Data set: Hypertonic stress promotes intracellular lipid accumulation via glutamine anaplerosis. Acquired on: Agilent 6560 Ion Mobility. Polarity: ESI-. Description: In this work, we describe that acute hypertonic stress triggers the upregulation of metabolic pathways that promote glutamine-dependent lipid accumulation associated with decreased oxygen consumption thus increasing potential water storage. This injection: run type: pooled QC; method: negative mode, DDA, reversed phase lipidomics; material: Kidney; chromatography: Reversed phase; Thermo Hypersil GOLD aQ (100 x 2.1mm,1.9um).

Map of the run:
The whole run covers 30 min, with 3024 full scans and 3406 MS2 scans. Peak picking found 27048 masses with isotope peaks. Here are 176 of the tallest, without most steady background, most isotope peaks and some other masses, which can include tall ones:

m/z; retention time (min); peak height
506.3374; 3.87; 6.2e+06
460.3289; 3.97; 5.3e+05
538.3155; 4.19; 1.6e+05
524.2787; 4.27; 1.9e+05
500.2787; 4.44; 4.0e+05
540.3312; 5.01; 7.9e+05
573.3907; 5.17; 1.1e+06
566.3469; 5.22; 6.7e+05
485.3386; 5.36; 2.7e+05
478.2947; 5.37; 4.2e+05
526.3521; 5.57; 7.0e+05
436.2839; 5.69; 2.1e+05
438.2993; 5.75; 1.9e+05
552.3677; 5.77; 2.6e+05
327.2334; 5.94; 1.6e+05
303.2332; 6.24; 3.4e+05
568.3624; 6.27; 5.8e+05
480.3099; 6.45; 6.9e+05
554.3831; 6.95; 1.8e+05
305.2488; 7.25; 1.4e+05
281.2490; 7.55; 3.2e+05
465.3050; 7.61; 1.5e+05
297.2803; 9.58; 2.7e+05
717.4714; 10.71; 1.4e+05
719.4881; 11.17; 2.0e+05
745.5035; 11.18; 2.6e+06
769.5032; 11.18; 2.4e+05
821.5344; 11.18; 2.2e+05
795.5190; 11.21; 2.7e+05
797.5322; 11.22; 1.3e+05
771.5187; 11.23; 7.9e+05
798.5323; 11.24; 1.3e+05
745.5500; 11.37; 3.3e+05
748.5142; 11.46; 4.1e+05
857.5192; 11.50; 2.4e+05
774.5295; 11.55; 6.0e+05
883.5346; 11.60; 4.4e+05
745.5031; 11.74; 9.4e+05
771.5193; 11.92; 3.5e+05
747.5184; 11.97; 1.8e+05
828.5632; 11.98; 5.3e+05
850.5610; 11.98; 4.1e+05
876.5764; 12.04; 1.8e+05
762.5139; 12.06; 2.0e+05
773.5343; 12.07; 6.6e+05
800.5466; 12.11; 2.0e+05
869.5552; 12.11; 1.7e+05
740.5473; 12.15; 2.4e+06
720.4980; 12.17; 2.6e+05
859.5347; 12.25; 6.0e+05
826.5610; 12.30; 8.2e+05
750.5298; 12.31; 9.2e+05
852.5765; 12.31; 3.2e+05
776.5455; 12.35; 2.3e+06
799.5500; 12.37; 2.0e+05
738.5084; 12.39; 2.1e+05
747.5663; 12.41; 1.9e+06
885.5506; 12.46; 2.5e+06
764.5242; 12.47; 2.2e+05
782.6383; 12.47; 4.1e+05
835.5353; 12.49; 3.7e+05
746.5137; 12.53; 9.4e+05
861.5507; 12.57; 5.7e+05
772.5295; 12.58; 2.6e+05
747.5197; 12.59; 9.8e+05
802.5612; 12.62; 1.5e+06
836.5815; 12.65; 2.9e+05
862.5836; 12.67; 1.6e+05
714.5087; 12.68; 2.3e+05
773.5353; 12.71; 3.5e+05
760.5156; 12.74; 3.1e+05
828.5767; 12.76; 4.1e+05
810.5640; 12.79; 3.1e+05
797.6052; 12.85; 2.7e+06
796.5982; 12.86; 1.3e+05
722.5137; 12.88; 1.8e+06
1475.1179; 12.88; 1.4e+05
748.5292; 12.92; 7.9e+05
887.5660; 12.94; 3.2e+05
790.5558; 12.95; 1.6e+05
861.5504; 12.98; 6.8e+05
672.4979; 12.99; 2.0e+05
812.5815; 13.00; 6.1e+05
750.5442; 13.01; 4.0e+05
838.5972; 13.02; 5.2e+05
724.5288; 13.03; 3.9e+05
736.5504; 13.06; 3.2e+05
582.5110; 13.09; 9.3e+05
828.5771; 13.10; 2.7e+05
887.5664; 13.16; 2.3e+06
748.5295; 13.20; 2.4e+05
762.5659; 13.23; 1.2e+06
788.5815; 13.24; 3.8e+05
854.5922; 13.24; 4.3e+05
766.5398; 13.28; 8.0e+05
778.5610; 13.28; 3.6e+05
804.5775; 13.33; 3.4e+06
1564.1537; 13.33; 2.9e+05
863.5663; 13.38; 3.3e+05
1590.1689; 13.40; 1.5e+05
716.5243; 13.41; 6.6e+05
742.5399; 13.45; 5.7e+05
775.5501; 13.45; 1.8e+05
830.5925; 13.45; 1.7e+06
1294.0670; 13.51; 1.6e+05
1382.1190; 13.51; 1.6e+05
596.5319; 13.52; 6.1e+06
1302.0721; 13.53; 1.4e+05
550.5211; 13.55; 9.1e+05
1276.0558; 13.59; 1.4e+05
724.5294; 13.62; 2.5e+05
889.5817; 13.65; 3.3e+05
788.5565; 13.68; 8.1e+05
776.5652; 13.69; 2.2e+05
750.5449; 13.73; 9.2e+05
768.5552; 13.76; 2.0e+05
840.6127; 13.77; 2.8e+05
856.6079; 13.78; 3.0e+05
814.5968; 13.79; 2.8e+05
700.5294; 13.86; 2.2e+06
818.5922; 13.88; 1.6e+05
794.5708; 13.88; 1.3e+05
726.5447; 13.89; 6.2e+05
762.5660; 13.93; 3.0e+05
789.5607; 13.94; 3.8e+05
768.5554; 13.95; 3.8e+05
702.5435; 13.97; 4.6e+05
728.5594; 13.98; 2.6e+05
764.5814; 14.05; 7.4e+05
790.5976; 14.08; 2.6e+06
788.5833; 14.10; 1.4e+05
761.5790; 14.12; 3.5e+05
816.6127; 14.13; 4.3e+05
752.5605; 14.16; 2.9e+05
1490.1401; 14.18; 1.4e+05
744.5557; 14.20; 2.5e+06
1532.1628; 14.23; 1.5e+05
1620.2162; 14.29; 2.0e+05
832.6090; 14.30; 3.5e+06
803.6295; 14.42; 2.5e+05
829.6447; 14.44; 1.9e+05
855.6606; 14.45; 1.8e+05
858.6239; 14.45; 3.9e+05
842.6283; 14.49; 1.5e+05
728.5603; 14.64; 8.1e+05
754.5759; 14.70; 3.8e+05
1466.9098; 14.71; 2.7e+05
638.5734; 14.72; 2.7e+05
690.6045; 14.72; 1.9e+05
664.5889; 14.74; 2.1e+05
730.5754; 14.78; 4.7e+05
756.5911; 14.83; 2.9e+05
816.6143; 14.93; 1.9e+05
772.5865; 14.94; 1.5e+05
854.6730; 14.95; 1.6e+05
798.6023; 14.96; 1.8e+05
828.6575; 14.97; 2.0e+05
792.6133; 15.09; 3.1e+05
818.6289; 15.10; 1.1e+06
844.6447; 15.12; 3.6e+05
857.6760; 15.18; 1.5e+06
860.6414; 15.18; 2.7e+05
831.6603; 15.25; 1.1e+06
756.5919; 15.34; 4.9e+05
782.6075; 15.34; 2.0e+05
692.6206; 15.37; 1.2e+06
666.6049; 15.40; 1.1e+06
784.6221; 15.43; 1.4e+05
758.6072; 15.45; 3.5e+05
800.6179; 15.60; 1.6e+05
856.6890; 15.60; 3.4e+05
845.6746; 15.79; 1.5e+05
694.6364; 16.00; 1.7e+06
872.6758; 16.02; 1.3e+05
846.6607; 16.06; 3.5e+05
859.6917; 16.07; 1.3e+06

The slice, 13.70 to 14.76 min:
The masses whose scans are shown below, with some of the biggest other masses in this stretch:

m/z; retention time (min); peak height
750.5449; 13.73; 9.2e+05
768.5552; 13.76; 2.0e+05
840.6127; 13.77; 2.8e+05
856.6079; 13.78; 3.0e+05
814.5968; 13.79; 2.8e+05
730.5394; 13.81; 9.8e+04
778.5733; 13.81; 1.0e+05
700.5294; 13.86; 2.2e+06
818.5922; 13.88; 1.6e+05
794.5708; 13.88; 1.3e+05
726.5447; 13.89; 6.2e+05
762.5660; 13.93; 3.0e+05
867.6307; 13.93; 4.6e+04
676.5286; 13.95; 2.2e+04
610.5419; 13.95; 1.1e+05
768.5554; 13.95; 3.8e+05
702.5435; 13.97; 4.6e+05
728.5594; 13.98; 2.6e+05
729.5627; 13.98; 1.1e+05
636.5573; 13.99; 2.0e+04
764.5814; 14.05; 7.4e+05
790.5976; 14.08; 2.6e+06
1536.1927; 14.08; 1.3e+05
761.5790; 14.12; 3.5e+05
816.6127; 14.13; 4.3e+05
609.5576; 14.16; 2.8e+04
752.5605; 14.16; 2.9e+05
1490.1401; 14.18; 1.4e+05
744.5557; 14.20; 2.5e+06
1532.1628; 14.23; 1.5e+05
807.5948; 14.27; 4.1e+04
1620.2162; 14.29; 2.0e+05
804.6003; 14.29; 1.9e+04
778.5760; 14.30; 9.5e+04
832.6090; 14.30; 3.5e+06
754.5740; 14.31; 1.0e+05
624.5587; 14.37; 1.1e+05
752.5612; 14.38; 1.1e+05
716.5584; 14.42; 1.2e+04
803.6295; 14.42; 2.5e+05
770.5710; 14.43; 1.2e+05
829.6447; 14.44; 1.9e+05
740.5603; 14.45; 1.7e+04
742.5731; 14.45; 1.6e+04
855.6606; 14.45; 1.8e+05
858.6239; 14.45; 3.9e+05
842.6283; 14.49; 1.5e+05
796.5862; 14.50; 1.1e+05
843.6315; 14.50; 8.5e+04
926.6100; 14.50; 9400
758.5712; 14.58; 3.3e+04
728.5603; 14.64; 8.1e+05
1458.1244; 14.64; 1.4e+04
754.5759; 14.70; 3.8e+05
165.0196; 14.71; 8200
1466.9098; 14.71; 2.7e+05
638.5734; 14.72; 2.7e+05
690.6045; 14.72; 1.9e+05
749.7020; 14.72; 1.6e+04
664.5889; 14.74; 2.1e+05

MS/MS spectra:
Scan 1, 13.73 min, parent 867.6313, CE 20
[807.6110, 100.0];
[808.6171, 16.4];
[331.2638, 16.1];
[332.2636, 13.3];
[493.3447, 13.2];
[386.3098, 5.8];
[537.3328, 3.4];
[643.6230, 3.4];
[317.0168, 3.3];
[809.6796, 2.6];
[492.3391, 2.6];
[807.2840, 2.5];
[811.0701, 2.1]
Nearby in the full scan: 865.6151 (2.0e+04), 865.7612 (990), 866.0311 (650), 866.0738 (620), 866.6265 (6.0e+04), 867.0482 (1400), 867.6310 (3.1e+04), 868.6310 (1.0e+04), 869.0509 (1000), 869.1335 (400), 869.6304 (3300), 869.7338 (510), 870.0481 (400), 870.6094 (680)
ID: Ion formula probably C49H89NO9P-. The selected precursor is its M+1 isotope peak.

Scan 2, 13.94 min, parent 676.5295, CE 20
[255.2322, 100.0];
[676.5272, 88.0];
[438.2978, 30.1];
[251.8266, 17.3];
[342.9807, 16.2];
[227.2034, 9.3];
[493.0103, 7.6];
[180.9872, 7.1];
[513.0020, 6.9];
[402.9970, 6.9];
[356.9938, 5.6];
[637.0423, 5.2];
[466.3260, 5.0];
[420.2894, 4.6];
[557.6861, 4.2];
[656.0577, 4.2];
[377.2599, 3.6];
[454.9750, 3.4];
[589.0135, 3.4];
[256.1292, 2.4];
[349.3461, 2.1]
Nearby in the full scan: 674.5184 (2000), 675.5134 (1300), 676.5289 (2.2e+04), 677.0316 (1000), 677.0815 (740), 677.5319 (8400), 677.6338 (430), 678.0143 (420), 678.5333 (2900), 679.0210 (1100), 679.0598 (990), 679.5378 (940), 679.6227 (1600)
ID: The ion is C37H75NO7P-.
Annotated peaks:
  255.2322 C16H31O2-
  438.2978 C21H45NO6P-
  676.5272 precursor

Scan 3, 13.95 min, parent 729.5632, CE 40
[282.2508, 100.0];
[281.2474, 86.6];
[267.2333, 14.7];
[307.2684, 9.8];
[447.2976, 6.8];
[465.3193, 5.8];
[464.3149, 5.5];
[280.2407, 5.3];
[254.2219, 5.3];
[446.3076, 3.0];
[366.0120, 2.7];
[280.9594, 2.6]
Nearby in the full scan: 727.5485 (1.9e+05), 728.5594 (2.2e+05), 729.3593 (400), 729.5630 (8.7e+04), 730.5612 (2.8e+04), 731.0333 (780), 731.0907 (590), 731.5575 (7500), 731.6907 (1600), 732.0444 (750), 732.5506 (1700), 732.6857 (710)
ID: The ion is C41H79NO7P-. The selected precursor is its M+1 isotope peak.

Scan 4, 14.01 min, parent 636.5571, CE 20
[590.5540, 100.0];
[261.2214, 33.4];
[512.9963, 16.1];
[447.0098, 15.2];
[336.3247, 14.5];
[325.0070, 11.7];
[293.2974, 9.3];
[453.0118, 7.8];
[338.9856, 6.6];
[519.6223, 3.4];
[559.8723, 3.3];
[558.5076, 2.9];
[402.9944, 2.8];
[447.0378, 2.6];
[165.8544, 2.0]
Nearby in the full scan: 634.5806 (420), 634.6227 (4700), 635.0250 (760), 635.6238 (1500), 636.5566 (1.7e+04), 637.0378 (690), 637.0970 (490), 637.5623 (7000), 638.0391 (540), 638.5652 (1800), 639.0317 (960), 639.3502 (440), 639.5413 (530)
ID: The ion is C39H74NO5-.

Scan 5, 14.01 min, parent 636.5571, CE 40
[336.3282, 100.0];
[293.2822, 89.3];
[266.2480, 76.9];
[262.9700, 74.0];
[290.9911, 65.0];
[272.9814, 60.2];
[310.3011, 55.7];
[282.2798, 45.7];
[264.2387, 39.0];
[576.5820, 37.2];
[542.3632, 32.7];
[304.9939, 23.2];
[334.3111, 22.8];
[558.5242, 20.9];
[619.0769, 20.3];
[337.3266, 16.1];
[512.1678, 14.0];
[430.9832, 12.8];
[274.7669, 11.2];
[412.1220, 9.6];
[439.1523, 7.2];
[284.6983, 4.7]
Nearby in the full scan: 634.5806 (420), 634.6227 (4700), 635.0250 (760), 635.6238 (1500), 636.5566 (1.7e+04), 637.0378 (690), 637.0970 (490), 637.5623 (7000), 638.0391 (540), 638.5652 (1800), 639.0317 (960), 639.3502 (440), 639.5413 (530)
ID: Ion formula probably C39H74NO5-. Some main peaks are unassigned, so the spectrum may be mixed.

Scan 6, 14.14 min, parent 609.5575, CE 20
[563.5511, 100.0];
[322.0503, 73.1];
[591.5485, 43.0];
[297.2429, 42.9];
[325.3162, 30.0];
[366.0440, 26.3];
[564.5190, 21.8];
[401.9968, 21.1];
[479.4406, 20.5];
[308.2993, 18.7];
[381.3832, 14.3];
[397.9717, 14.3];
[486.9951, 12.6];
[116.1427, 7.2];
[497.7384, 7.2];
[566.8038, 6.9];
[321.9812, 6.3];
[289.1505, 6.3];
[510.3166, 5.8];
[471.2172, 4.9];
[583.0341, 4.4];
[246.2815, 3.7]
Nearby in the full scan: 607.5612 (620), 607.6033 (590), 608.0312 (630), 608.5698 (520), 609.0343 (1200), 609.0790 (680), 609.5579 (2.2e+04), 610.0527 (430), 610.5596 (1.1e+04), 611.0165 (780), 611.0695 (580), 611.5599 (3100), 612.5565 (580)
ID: Ion formula probably C37H73N2O4-.

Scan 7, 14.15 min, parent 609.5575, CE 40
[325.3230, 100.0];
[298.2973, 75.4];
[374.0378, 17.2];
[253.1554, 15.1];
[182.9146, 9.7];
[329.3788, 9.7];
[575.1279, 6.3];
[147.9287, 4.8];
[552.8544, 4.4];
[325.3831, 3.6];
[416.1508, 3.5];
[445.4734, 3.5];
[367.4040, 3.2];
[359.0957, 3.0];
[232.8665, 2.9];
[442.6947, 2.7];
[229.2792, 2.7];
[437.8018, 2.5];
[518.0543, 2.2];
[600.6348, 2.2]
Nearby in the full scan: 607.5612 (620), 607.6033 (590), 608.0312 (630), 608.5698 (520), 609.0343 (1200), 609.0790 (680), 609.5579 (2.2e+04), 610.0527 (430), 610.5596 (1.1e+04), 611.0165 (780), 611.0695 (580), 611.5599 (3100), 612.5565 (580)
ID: Ion formula probably C37H73N2O4-.

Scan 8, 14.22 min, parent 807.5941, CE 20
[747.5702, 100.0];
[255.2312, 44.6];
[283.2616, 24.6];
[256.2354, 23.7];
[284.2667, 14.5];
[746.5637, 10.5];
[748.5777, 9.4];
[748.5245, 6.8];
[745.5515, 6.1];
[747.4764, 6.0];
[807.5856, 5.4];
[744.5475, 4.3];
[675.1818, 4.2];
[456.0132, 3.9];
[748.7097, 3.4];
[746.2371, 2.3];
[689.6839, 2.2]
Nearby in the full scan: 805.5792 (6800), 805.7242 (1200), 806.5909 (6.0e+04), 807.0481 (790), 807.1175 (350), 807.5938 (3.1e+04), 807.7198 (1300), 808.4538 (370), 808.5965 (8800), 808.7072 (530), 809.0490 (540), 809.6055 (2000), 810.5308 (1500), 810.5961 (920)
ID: The ion is C43H85NO10P-. The selected precursor is its M+1 isotope peak.

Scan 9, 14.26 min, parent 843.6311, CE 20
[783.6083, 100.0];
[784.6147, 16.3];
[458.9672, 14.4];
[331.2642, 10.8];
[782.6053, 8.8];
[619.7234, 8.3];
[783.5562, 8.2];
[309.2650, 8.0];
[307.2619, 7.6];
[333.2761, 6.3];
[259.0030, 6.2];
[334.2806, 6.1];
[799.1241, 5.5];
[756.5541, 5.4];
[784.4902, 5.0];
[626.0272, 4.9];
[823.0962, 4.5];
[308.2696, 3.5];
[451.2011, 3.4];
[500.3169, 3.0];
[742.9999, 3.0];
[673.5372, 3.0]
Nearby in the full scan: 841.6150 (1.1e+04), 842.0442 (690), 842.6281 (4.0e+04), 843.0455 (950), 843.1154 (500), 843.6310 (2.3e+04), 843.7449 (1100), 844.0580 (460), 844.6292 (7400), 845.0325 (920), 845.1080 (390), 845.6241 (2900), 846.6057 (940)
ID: Ion formula probably C47H89NO9P-. The selected precursor is its M+1 isotope peak.

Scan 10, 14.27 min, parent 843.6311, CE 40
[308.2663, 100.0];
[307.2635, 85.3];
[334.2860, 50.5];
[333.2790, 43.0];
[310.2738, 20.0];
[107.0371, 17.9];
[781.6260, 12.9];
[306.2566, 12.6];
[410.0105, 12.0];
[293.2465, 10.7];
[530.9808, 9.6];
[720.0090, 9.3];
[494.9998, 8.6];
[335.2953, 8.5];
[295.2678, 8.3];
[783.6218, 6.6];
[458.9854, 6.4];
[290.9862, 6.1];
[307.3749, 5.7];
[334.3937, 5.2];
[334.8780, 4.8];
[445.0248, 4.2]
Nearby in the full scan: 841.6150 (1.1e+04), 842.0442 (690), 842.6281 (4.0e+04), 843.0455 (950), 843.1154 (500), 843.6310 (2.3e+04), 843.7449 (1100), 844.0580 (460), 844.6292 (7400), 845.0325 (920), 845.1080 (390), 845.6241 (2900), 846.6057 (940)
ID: Ion formula probably C47H89NO9P-. The selected precursor is its M+1 isotope peak.

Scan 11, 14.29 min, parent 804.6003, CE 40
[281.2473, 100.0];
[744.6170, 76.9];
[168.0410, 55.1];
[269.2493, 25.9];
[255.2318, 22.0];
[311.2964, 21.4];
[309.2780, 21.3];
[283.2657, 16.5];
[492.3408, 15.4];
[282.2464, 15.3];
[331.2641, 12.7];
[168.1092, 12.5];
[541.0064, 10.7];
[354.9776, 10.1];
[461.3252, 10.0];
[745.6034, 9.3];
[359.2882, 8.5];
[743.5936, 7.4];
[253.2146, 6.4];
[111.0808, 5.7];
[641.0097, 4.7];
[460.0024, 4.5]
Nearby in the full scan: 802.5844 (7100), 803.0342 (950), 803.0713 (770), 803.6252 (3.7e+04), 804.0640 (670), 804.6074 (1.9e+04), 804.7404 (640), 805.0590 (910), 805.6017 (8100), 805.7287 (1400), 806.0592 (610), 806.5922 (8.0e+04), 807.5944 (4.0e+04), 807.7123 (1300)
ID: Unassigned.

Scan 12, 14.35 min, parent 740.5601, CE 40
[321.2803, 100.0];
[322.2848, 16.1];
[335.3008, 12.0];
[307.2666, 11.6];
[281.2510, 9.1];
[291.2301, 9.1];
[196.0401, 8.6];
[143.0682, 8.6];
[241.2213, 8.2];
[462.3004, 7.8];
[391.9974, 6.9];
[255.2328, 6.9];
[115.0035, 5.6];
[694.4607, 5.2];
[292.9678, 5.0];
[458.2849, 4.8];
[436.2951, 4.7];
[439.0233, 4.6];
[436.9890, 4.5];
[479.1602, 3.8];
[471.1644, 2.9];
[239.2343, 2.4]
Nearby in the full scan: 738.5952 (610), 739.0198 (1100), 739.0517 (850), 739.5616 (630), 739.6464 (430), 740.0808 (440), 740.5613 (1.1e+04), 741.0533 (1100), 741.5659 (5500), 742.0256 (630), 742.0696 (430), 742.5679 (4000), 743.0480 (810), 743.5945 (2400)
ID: Ion formula probably C42H79NO7P-. A better scan would help confirm this.
Annotated peaks:
  115.0035 C4H3O4-
  255.2328 C16H31O2-

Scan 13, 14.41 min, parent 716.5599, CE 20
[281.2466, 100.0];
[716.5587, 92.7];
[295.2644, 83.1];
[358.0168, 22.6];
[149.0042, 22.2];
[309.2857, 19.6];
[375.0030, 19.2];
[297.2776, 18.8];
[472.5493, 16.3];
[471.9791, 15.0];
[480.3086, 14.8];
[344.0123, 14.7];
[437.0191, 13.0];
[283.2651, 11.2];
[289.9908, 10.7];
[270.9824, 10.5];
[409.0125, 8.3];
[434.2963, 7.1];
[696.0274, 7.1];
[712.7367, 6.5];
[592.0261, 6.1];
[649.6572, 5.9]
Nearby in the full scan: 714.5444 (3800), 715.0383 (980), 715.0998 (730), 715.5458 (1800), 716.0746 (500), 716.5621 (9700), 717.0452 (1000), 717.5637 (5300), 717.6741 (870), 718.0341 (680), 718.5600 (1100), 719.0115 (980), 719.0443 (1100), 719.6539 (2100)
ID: Ion formula probably C40H79NO7P-.

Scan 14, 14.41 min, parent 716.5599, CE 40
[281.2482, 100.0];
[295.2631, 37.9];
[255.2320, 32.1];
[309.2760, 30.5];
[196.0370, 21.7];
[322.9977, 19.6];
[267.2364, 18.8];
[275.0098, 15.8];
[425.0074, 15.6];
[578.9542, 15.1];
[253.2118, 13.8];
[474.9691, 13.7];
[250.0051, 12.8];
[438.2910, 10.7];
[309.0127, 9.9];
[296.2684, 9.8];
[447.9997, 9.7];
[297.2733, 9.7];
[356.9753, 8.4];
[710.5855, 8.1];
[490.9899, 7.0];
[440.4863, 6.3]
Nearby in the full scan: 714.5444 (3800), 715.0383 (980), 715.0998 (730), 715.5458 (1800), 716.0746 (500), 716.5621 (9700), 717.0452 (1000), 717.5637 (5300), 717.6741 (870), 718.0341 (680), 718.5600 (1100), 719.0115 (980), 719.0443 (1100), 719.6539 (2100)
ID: Tentatively the lipid PE O-35:1 (C40H80NO7P, [M-H]-).
Annotated peaks:
  196.0370 C5H11NO5P-
  255.2320 C16H31O2-
  281.2482 C18H33O2-
  295.2631 C19H35O2-

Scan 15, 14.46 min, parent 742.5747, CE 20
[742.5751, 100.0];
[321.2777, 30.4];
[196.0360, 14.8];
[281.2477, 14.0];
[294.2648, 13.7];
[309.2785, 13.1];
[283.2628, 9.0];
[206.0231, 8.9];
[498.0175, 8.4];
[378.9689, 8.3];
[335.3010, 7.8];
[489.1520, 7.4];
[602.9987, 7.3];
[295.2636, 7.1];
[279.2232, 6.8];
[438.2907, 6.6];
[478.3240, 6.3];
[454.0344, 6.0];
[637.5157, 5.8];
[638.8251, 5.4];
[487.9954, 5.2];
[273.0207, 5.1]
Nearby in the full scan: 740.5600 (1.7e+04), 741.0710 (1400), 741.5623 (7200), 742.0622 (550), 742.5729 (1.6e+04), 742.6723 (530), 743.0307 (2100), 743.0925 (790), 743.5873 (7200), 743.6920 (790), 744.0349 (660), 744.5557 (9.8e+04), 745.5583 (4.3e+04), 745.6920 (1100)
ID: Ion formula probably C42H81NO7P-.

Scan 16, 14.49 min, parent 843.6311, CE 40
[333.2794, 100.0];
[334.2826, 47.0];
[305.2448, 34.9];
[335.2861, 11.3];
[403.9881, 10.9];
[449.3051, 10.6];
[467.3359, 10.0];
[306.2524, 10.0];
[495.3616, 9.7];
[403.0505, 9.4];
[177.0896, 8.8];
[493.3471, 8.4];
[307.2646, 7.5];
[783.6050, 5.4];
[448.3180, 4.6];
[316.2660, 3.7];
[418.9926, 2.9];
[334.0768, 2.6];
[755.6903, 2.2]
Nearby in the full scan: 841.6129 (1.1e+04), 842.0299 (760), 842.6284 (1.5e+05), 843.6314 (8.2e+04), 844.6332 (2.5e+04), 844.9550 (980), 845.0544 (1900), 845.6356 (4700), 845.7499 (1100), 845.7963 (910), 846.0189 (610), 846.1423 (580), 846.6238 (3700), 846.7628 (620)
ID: Tentatively the lipid PE O-40:3 (C45H86NO7P, [M+CH3COO]-). The selected precursor is its M+1 isotope peak.

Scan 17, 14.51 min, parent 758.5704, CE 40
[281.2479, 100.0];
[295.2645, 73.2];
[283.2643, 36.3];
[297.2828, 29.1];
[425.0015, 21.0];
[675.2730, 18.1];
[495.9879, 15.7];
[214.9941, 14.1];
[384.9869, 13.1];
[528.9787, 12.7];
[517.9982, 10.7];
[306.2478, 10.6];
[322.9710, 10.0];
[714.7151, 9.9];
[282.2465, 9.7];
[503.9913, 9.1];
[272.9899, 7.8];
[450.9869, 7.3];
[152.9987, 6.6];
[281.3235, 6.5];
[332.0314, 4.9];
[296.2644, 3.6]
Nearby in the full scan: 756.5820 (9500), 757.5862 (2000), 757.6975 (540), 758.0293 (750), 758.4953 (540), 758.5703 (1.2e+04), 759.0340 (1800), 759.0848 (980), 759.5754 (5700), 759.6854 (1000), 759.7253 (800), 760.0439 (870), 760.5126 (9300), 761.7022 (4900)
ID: Ion C42H81NO8P-, likely [M-H]- of C42H82NO8P; structure open.

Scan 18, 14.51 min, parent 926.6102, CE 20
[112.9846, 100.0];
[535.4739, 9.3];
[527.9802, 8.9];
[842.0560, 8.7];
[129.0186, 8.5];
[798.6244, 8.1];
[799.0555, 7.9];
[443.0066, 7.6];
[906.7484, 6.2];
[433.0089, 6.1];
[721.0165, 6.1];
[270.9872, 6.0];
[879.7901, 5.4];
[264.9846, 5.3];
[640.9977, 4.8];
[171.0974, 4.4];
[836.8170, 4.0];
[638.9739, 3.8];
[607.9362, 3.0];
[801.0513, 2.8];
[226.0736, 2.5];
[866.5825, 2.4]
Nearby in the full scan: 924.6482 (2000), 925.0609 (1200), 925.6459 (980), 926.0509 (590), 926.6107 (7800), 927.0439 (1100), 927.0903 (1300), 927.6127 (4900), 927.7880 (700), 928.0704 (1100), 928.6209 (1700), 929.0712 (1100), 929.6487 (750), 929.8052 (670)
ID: Ion formula probably C48H90NNaO12P-. Another ion of the same compound would help confirm this.
Annotated peaks:
  112.9846 C2H2NaO4-
  129.0186 C5H5O4-

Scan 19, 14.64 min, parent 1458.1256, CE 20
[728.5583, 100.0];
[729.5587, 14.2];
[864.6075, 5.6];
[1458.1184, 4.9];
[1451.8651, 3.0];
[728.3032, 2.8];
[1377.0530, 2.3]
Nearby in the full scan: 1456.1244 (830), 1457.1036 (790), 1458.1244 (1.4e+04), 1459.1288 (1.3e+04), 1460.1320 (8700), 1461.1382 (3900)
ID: Ion formula probably C82H159N2O14P2-. Another ion of the same compound would help confirm this. Some main peaks are unassigned, so the spectrum may be mixed.

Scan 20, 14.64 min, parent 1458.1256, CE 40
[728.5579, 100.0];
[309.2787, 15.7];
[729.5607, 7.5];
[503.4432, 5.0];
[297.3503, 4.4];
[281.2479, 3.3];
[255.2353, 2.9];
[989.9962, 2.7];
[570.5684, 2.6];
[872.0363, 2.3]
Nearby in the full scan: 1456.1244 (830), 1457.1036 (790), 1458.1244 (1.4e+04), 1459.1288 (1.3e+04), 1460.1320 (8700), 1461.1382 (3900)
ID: The ion is C82H159N2O14P2-. Another ion of the same compound would help confirm this. Some main peaks are unassigned, so the spectrum may be mixed.

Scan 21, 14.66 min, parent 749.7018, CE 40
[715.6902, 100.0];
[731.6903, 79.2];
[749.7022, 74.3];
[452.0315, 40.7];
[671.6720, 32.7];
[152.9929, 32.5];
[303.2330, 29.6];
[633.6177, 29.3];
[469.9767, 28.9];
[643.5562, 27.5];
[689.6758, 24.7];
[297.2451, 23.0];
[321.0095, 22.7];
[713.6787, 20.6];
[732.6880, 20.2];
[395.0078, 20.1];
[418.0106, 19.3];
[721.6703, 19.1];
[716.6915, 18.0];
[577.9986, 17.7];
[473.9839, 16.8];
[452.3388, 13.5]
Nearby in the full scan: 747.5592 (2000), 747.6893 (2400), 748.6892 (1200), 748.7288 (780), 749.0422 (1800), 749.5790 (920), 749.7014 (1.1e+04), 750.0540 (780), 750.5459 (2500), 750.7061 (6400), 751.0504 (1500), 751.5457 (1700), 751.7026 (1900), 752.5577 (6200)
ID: Neutral losses: H2O to 731.6903, 2 H2O to 713.6787.

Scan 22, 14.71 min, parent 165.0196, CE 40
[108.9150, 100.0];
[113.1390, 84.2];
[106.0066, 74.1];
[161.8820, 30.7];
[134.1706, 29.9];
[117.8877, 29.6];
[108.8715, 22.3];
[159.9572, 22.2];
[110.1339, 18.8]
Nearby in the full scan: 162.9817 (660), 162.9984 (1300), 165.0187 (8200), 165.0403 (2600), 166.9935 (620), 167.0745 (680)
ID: Ion formula probably C8H5O4-. Some main peaks are unassigned, so the spectrum may be mixed.

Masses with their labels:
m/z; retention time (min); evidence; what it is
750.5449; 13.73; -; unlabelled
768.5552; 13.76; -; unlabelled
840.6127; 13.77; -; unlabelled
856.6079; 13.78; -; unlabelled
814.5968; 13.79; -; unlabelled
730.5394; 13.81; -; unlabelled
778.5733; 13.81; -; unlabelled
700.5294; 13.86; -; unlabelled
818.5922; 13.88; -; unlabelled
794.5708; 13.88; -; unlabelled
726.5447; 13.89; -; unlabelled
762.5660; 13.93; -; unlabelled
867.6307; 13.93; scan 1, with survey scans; probably an isotope peak of 866.6278
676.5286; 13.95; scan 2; C37H75NO7P-
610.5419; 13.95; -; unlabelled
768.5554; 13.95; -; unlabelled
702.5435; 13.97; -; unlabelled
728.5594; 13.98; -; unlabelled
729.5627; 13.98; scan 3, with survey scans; probably an isotope peak of 728.5594
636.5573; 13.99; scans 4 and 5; probably C39H74NO5-
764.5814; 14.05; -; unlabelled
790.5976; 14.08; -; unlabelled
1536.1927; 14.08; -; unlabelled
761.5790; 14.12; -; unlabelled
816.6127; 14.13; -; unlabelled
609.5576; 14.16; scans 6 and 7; tentatively C37H73N2O4-
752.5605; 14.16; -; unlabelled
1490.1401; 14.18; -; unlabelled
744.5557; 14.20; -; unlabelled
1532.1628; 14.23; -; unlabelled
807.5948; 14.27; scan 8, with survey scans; probably an isotope peak of 806.5922
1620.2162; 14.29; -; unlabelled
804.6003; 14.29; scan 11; unlabelled
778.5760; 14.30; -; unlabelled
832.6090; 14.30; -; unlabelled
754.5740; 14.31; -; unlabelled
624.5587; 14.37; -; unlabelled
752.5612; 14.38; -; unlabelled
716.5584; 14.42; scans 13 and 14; tentatively PE O-35:1, C40H80NO7P [M-H]-
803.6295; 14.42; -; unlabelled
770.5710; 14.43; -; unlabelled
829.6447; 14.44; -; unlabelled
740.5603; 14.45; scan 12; tentatively C42H79NO7P-
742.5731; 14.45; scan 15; tentatively C42H81NO7P-
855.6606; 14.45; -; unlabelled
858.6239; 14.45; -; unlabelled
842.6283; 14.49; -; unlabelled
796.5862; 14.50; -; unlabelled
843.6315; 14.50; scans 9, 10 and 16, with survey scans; probably an isotope peak of 842.6283
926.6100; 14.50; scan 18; tentatively C48H90NNaO12P-
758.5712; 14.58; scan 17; probably C42H82NO8P [M-H]-
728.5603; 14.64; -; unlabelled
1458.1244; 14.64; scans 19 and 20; tentatively C82H159N2O14P2- (the spectrum may be mixed)
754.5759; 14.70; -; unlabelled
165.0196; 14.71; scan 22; tentatively C8H5O4- (the spectrum may be mixed)
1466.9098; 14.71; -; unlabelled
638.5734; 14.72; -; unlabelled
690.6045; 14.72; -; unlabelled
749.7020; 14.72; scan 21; unlabelled
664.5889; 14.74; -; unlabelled